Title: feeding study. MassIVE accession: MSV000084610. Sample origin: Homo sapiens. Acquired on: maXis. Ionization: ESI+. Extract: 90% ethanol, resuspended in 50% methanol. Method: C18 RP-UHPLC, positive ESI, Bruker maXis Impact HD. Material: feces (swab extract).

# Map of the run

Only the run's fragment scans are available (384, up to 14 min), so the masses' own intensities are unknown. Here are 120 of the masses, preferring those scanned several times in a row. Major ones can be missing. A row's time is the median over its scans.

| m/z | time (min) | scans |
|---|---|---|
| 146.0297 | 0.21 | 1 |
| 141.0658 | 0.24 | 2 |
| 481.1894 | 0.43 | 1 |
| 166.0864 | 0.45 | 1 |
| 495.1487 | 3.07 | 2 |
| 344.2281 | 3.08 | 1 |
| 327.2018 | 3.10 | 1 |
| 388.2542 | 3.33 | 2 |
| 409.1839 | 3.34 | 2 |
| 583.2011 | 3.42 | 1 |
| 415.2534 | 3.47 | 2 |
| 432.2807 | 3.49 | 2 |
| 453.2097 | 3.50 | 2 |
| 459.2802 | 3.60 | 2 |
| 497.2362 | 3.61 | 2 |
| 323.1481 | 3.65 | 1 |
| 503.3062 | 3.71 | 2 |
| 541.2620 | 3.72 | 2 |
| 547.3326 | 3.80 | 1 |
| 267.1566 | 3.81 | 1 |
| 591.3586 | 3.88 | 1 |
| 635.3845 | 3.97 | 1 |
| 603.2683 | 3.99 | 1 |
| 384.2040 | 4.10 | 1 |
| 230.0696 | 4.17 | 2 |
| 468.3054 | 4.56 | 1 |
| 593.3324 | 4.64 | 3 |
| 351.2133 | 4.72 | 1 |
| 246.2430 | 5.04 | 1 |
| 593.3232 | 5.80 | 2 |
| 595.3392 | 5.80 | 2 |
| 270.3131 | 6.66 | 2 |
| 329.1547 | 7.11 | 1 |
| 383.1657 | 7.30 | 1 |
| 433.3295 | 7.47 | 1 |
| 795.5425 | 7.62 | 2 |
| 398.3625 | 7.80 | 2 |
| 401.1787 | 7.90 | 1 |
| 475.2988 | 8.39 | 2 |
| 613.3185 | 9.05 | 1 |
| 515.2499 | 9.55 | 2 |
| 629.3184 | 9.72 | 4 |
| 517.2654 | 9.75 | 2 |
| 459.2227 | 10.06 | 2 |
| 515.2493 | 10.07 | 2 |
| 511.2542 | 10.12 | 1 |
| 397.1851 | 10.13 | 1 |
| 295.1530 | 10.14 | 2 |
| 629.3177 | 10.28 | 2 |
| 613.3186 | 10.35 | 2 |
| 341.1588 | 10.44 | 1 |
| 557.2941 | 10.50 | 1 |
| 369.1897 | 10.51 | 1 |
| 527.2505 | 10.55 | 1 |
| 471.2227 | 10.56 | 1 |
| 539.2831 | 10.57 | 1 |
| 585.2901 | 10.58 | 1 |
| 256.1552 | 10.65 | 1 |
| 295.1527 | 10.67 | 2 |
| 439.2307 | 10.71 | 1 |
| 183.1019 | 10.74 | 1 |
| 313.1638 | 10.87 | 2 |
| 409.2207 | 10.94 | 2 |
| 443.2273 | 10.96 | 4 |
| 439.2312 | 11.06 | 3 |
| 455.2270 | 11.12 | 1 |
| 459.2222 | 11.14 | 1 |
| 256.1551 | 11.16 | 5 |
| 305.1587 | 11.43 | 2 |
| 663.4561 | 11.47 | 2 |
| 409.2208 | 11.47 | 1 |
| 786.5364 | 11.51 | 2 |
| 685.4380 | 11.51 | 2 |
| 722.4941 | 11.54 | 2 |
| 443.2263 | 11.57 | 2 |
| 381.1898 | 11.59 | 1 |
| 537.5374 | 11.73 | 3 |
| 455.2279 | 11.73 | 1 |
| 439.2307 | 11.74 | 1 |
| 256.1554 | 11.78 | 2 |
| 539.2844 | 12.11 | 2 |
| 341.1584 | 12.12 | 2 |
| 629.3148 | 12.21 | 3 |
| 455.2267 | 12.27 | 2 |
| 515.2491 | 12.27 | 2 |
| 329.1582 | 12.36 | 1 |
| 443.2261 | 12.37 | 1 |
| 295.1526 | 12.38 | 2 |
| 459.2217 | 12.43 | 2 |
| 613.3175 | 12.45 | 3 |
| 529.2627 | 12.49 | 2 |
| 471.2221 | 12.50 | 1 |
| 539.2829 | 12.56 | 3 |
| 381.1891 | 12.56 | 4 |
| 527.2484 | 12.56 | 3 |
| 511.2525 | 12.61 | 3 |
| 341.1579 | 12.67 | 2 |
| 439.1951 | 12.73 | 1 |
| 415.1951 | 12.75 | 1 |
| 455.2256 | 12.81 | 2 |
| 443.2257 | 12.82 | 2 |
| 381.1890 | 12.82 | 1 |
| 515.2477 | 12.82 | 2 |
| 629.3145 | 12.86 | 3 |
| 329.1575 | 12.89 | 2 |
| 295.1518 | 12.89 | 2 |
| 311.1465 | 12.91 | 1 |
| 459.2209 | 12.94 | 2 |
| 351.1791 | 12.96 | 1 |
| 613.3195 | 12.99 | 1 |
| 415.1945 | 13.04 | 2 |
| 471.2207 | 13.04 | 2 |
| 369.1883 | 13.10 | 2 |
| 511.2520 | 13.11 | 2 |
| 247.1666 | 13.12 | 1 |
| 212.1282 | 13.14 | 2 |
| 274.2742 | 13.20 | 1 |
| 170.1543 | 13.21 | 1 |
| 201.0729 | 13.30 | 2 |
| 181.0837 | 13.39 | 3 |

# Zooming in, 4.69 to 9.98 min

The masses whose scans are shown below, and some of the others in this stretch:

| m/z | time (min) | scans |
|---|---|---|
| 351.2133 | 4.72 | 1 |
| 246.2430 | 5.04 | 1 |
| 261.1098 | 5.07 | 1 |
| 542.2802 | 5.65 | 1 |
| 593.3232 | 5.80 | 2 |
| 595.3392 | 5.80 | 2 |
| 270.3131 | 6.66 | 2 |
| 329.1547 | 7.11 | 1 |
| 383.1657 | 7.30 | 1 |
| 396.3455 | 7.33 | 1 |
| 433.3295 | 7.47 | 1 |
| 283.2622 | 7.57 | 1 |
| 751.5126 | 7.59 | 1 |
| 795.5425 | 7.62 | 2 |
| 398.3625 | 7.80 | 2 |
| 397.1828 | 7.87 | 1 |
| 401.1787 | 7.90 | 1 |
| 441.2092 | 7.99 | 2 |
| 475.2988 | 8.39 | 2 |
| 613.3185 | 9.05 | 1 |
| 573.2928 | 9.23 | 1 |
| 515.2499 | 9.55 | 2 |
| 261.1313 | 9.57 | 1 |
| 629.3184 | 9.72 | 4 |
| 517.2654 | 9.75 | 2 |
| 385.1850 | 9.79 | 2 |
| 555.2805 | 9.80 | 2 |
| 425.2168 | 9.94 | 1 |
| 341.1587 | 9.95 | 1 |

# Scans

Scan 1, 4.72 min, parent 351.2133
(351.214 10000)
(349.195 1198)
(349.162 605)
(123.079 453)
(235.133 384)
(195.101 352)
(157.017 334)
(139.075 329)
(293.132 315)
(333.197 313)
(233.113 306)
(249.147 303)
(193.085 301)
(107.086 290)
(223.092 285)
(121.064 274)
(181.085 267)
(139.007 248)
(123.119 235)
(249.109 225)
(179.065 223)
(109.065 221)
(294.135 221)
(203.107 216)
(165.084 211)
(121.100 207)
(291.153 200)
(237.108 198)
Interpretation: Ion formula probably C20H31O5+. A better scan would help confirm this.

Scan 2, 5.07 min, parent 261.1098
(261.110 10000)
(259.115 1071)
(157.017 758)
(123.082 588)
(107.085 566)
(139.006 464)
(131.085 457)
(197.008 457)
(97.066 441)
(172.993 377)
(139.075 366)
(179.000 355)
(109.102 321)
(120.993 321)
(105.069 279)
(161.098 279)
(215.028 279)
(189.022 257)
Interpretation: Ion formula probably C13H18NaO4+. A better scan would help confirm this.

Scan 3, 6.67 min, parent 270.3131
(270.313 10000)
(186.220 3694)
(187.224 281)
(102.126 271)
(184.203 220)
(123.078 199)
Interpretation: Ion formula C18H40N+; adduct and structure open. Estimated probability 0.94. Class: Organonitrogen compounds. A better scan would help confirm this.
Peak formulas, by exact mass:
- 102.126 = C6H16N+
- 186.220 = C12H28N+ (loss of C6H12)
- 270.313 = C18H40N+ (precursor)

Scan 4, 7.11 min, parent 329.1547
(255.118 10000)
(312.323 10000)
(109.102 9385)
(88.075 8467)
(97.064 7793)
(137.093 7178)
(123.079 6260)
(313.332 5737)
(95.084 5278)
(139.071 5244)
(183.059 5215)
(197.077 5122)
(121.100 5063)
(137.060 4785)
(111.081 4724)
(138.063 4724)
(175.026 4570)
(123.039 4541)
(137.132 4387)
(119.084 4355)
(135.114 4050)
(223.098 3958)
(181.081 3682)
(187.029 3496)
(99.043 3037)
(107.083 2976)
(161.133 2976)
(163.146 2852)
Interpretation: Low-mass fragments fit 109.102 C8H13+, 88.075 C4H10NO+.

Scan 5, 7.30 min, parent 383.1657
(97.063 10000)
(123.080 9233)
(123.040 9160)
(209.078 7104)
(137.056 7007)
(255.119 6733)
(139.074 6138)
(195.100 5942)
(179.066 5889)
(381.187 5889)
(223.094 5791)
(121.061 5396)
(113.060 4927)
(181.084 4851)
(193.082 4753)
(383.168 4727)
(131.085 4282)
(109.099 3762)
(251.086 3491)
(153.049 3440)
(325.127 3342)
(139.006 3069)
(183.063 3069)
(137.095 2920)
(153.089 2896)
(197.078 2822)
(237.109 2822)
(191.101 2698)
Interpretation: Ion formula probably C19H27O8+. A better scan would help confirm this. Much of the strong signal is not assigned to this ion.

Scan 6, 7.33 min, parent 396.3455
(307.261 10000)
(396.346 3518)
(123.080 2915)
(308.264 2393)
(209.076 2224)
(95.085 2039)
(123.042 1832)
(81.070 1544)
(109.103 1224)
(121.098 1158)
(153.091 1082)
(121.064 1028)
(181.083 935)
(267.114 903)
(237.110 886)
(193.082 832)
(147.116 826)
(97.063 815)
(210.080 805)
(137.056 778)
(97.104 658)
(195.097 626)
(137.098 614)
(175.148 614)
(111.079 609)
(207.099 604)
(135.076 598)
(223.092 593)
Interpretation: Candidate ion formulas, none certain: C24H46NO3+ 0.42. Low-mass fragments fit 81.070 C6H9+.

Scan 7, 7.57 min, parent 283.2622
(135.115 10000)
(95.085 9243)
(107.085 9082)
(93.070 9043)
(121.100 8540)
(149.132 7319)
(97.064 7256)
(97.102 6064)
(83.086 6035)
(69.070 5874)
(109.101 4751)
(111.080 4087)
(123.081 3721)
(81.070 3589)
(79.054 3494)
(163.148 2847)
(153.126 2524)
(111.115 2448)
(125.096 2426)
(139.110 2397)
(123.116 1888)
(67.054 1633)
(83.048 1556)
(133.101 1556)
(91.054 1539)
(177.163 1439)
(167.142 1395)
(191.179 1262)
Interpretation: Ion C18H35O2+, likely [M+H]+ of C18H34O2; structure open. Estimated probability 0.85.
Peak formulas, by exact mass:
- 67.054 = C5H7+
- 69.070 = C5H9+
- 79.054 = C6H7+
- 81.070 = C6H9+
- 83.048 = C5H7O+
- 83.086 = C6H11+
- 91.054 = C7H7+
- 93.070 = C7H9+
- 95.085 = C7H11+
- 97.064 = C6H9O+
- 97.102 = C7H13+
- 107.085 = C8H11+
- 109.101 = C8H13+
- 111.080 = C7H11O+
- 111.115 = C8H15+
- 121.100 = C9H13+
- 123.116 = C9H15+
- 125.096 = C8H13O+
- 133.101 = C10H13+
- 139.110 = C9H15O+
- 149.132 = C11H17+
- 153.126 = C10H17O+
- 167.142 = C11H19O+

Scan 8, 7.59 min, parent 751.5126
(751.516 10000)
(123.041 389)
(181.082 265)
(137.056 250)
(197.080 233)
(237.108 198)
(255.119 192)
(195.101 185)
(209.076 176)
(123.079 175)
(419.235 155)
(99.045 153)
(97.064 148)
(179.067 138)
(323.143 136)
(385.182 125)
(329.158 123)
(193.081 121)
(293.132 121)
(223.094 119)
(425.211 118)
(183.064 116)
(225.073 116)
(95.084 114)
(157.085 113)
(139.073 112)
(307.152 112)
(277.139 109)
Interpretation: Ion formula probably C37H76NaO13+. This ion alone may not settle the call. Estimated probability 0.51.
Peak formulas, by exact mass:
- 97.064 = C6H9O+
- 99.045 = C5H7O2+
- 139.073 = C6H12NaO2+
- 157.085 = C8H13O3+
- 751.516 = C37H76NaO13+ (precursor)

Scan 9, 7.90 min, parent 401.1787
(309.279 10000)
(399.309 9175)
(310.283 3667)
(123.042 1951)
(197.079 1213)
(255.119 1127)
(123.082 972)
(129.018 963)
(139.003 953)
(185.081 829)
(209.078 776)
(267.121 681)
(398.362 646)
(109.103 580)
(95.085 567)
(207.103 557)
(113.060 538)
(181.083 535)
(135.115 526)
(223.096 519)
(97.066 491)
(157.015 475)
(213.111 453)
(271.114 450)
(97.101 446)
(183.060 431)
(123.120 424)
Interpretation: Low-mass fragments fit 109.103 C8H13+.

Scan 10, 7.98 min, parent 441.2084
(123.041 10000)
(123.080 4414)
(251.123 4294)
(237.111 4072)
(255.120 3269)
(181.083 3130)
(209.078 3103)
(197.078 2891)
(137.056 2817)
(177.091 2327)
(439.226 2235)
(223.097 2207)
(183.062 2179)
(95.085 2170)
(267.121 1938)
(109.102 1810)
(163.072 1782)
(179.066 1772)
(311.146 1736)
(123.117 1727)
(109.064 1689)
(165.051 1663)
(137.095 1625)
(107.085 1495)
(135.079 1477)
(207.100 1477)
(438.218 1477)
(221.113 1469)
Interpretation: Ion C20H34NaO9+, likely [M+Na]+ of C20H34O9; structure open. Estimated probability 0.75.
Peak formulas, by exact mass:
- 95.085 = C7H11+
- 107.085 = C8H11+
- 109.064 = C7H9O+
- 109.102 = C8H13+
- 123.117 = C9H15+
- 163.072 = C8H12NaO2+
- 165.051 = C7H10NaO3+
- 221.113 = C11H18NaO3+
- 223.097 = C12H15O4+

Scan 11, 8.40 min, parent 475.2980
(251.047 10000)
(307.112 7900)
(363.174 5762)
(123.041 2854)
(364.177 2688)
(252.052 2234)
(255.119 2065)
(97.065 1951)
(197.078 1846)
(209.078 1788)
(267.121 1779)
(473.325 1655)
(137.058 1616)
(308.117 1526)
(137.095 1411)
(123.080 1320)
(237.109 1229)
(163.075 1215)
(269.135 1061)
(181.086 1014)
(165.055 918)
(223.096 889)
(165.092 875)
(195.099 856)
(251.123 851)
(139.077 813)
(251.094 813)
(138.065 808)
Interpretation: Ion formula probably C28H44O4P+. Estimated probability 0.55. Class: Organic phosphoric acids and derivatives.
Candidates for C28H43O4P [M+H]+, with the chance of each:
- CC(C)(C)CC(C)(C)c1ccc(OP(=O)(O)Oc2ccc(C(C)(C)CC(C)(C)C)cc2)cc1 (0.32)
- bis(4-tert-butylphenyl) 2-ethylhexyl phosphate, CCCCC(CC)COP(=O)(Oc1ccc(C(C)(C)C)cc1)Oc1ccc(C(C)(C)C)cc1 (0.09)
- bis(2,4-ditert-butylphenyl) hydrogen phosphate, CC(C)(C)c1ccc(OP(=O)(O)Oc2ccc(C(C)(C)C)cc2C(C)(C)C)c(C(C)(C)C)c1 (0.04)
- other (0.55)
Peak formulas, by exact mass:
- 97.065 = C6H9O+
- 137.095 = C9H13O+
- 307.112 = C16H20O4P+
- 363.174 = C20H28O4P+

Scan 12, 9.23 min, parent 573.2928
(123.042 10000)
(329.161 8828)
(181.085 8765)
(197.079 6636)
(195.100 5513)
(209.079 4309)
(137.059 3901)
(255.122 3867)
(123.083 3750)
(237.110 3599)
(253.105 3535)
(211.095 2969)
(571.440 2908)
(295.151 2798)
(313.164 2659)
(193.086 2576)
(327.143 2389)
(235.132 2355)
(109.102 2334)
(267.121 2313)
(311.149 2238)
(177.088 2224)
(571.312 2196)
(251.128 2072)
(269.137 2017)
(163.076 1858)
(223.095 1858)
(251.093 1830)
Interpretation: Low-mass fragments fit 109.102 C8H13+.

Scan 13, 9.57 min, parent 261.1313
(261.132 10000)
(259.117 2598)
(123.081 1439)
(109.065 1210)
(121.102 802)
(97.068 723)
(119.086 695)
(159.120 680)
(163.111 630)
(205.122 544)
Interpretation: Candidate ion formulas, none certain: C16H21OS+ 0.83; C12H21O6+ 0.16. If C16H21OS+: assigned ions: 163.111 C11H15O+, 121.102 C9H13+, 119.086 C9H11+, 109.065 C7H9O+.

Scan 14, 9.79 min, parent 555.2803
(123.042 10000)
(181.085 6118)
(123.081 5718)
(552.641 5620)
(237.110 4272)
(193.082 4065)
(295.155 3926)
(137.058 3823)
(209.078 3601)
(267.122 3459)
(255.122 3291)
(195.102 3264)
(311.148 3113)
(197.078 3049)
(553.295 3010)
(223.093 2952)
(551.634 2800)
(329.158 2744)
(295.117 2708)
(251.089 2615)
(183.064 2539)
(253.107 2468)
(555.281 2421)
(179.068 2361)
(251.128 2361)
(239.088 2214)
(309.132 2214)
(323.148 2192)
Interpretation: Unknown.

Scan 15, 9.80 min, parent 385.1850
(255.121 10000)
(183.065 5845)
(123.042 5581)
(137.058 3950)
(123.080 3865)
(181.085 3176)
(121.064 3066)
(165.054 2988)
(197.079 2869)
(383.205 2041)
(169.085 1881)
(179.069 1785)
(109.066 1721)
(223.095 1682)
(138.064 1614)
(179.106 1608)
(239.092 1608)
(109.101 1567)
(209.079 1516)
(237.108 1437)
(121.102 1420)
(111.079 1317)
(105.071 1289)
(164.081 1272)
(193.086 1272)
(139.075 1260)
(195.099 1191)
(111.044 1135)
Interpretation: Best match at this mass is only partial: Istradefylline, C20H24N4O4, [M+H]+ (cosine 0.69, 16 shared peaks). Candidate ion formulas, none certain: C19H29O8+ 0.65. Top candidate: [M+H]+ of C19H28O8. If C19H29O8+: assigned product ions: 239.092 C12H15O5+, 223.095 C12H15O4+, 179.106 C11H15O2+, 169.085 C9H13O3+, 165.054 C9H9O3+, 139.075 C8H11O2+, 121.102 C9H13+, 111.079 C7H11O+, 111.044 C6H7O2+, 109.101 C8H13+, 109.066 C7H9O+, 105.071 C8H9+.

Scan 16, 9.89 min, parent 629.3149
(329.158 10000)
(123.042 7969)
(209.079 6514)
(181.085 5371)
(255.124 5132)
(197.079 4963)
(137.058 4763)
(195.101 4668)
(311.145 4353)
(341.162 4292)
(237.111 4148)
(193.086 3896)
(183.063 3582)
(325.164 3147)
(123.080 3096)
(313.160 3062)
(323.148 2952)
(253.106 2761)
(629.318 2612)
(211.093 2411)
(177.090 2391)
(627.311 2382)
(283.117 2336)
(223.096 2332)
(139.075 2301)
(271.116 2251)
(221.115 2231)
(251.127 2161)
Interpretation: Candidate ion formulas, none certain: C29H50NaO13+ 0.12.

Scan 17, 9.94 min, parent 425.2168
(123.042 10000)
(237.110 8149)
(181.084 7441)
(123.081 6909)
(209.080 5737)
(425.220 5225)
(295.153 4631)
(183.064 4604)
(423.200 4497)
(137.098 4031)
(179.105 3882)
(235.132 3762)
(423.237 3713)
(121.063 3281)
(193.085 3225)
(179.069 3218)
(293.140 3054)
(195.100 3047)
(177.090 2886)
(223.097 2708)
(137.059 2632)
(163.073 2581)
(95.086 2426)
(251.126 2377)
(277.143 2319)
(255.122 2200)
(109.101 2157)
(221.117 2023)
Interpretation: Ion C20H34NaO8+, likely [M+Na]+ of C20H34O8; structure open. A better scan would help confirm this. Estimated probability 0.78.
Peak formulas, by exact mass:
- 95.086 = C7H11+
- 109.101 = C8H13+
- 163.073 = C8H12NaO2+
- 223.097 = C12H15O4+
- 277.143 = C14H22NaO4+
- 425.220 = C20H34NaO8+ (precursor)

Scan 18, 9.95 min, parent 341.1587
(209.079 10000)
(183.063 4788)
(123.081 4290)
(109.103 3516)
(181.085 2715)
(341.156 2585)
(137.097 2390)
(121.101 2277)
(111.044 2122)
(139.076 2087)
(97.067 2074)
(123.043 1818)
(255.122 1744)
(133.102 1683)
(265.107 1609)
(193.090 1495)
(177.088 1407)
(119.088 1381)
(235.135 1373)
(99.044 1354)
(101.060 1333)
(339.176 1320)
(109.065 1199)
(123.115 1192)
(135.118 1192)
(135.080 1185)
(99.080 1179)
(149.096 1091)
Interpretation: Ion C15H26NaO7+, likely [M+Na]+ of C15H26O7; structure open. A better scan would help confirm this. Estimated probability 0.84.
Peak formulas, by exact mass:
- 99.044 = C5H7O2+
- 99.080 = C6H11O+
- 101.060 = C5H9O2+
- 109.065 = C7H9O+
- 109.103 = C8H13+
- 111.044 = C6H7O2+
- 121.101 = C9H13+
- 133.102 = C10H13+
- 135.080 = C9H11O+
- 135.118 = C10H15+
- 137.097 = C9H13O+
- 139.076 = C8H11O2+
- 149.096 = C10H13O+
- 341.156 = C15H26NaO7+ (precursor)

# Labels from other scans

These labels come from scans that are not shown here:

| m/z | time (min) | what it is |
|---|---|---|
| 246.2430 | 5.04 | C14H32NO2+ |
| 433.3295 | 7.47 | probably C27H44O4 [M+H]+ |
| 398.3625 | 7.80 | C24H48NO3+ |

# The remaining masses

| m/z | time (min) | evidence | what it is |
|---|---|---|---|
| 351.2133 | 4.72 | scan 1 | tentatively C20H31O5+ |
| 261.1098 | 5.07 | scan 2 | tentatively C13H18NaO4+ |
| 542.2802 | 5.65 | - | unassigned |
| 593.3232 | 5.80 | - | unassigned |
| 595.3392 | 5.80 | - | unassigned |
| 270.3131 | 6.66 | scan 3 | probably C18H40N+ |
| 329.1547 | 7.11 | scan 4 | unassigned |
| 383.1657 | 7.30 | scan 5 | tentatively C19H27O8+ (the spectrum may be mixed) |
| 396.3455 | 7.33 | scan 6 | unassigned |
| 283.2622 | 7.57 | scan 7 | probably C18H34O2 [M+H]+ |
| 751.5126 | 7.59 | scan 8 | tentatively C37H76NaO13+ |
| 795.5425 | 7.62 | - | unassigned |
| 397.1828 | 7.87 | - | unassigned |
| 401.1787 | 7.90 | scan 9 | unassigned |
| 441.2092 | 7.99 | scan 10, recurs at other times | probably C20H34O9 [M+Na]+ (perhaps background, or a peak's tail) |
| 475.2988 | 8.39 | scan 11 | tentatively C28H44O4P+ |
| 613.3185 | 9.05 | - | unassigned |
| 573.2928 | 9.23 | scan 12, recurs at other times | unassigned (perhaps background, or a peak's tail) |
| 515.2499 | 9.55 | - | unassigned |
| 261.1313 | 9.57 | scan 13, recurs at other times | unassigned (perhaps background, or a peak's tail) |
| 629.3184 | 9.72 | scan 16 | unassigned |
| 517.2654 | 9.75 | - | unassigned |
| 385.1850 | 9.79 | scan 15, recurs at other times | unassigned (perhaps background, or a peak's tail) |
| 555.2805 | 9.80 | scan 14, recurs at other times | unassigned (perhaps background, or a peak's tail) |
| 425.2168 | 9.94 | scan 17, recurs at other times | probably C20H34O8 [M+Na]+ (perhaps background, or a peak's tail) |
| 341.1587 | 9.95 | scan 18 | probably C15H26O7 [M+Na]+ |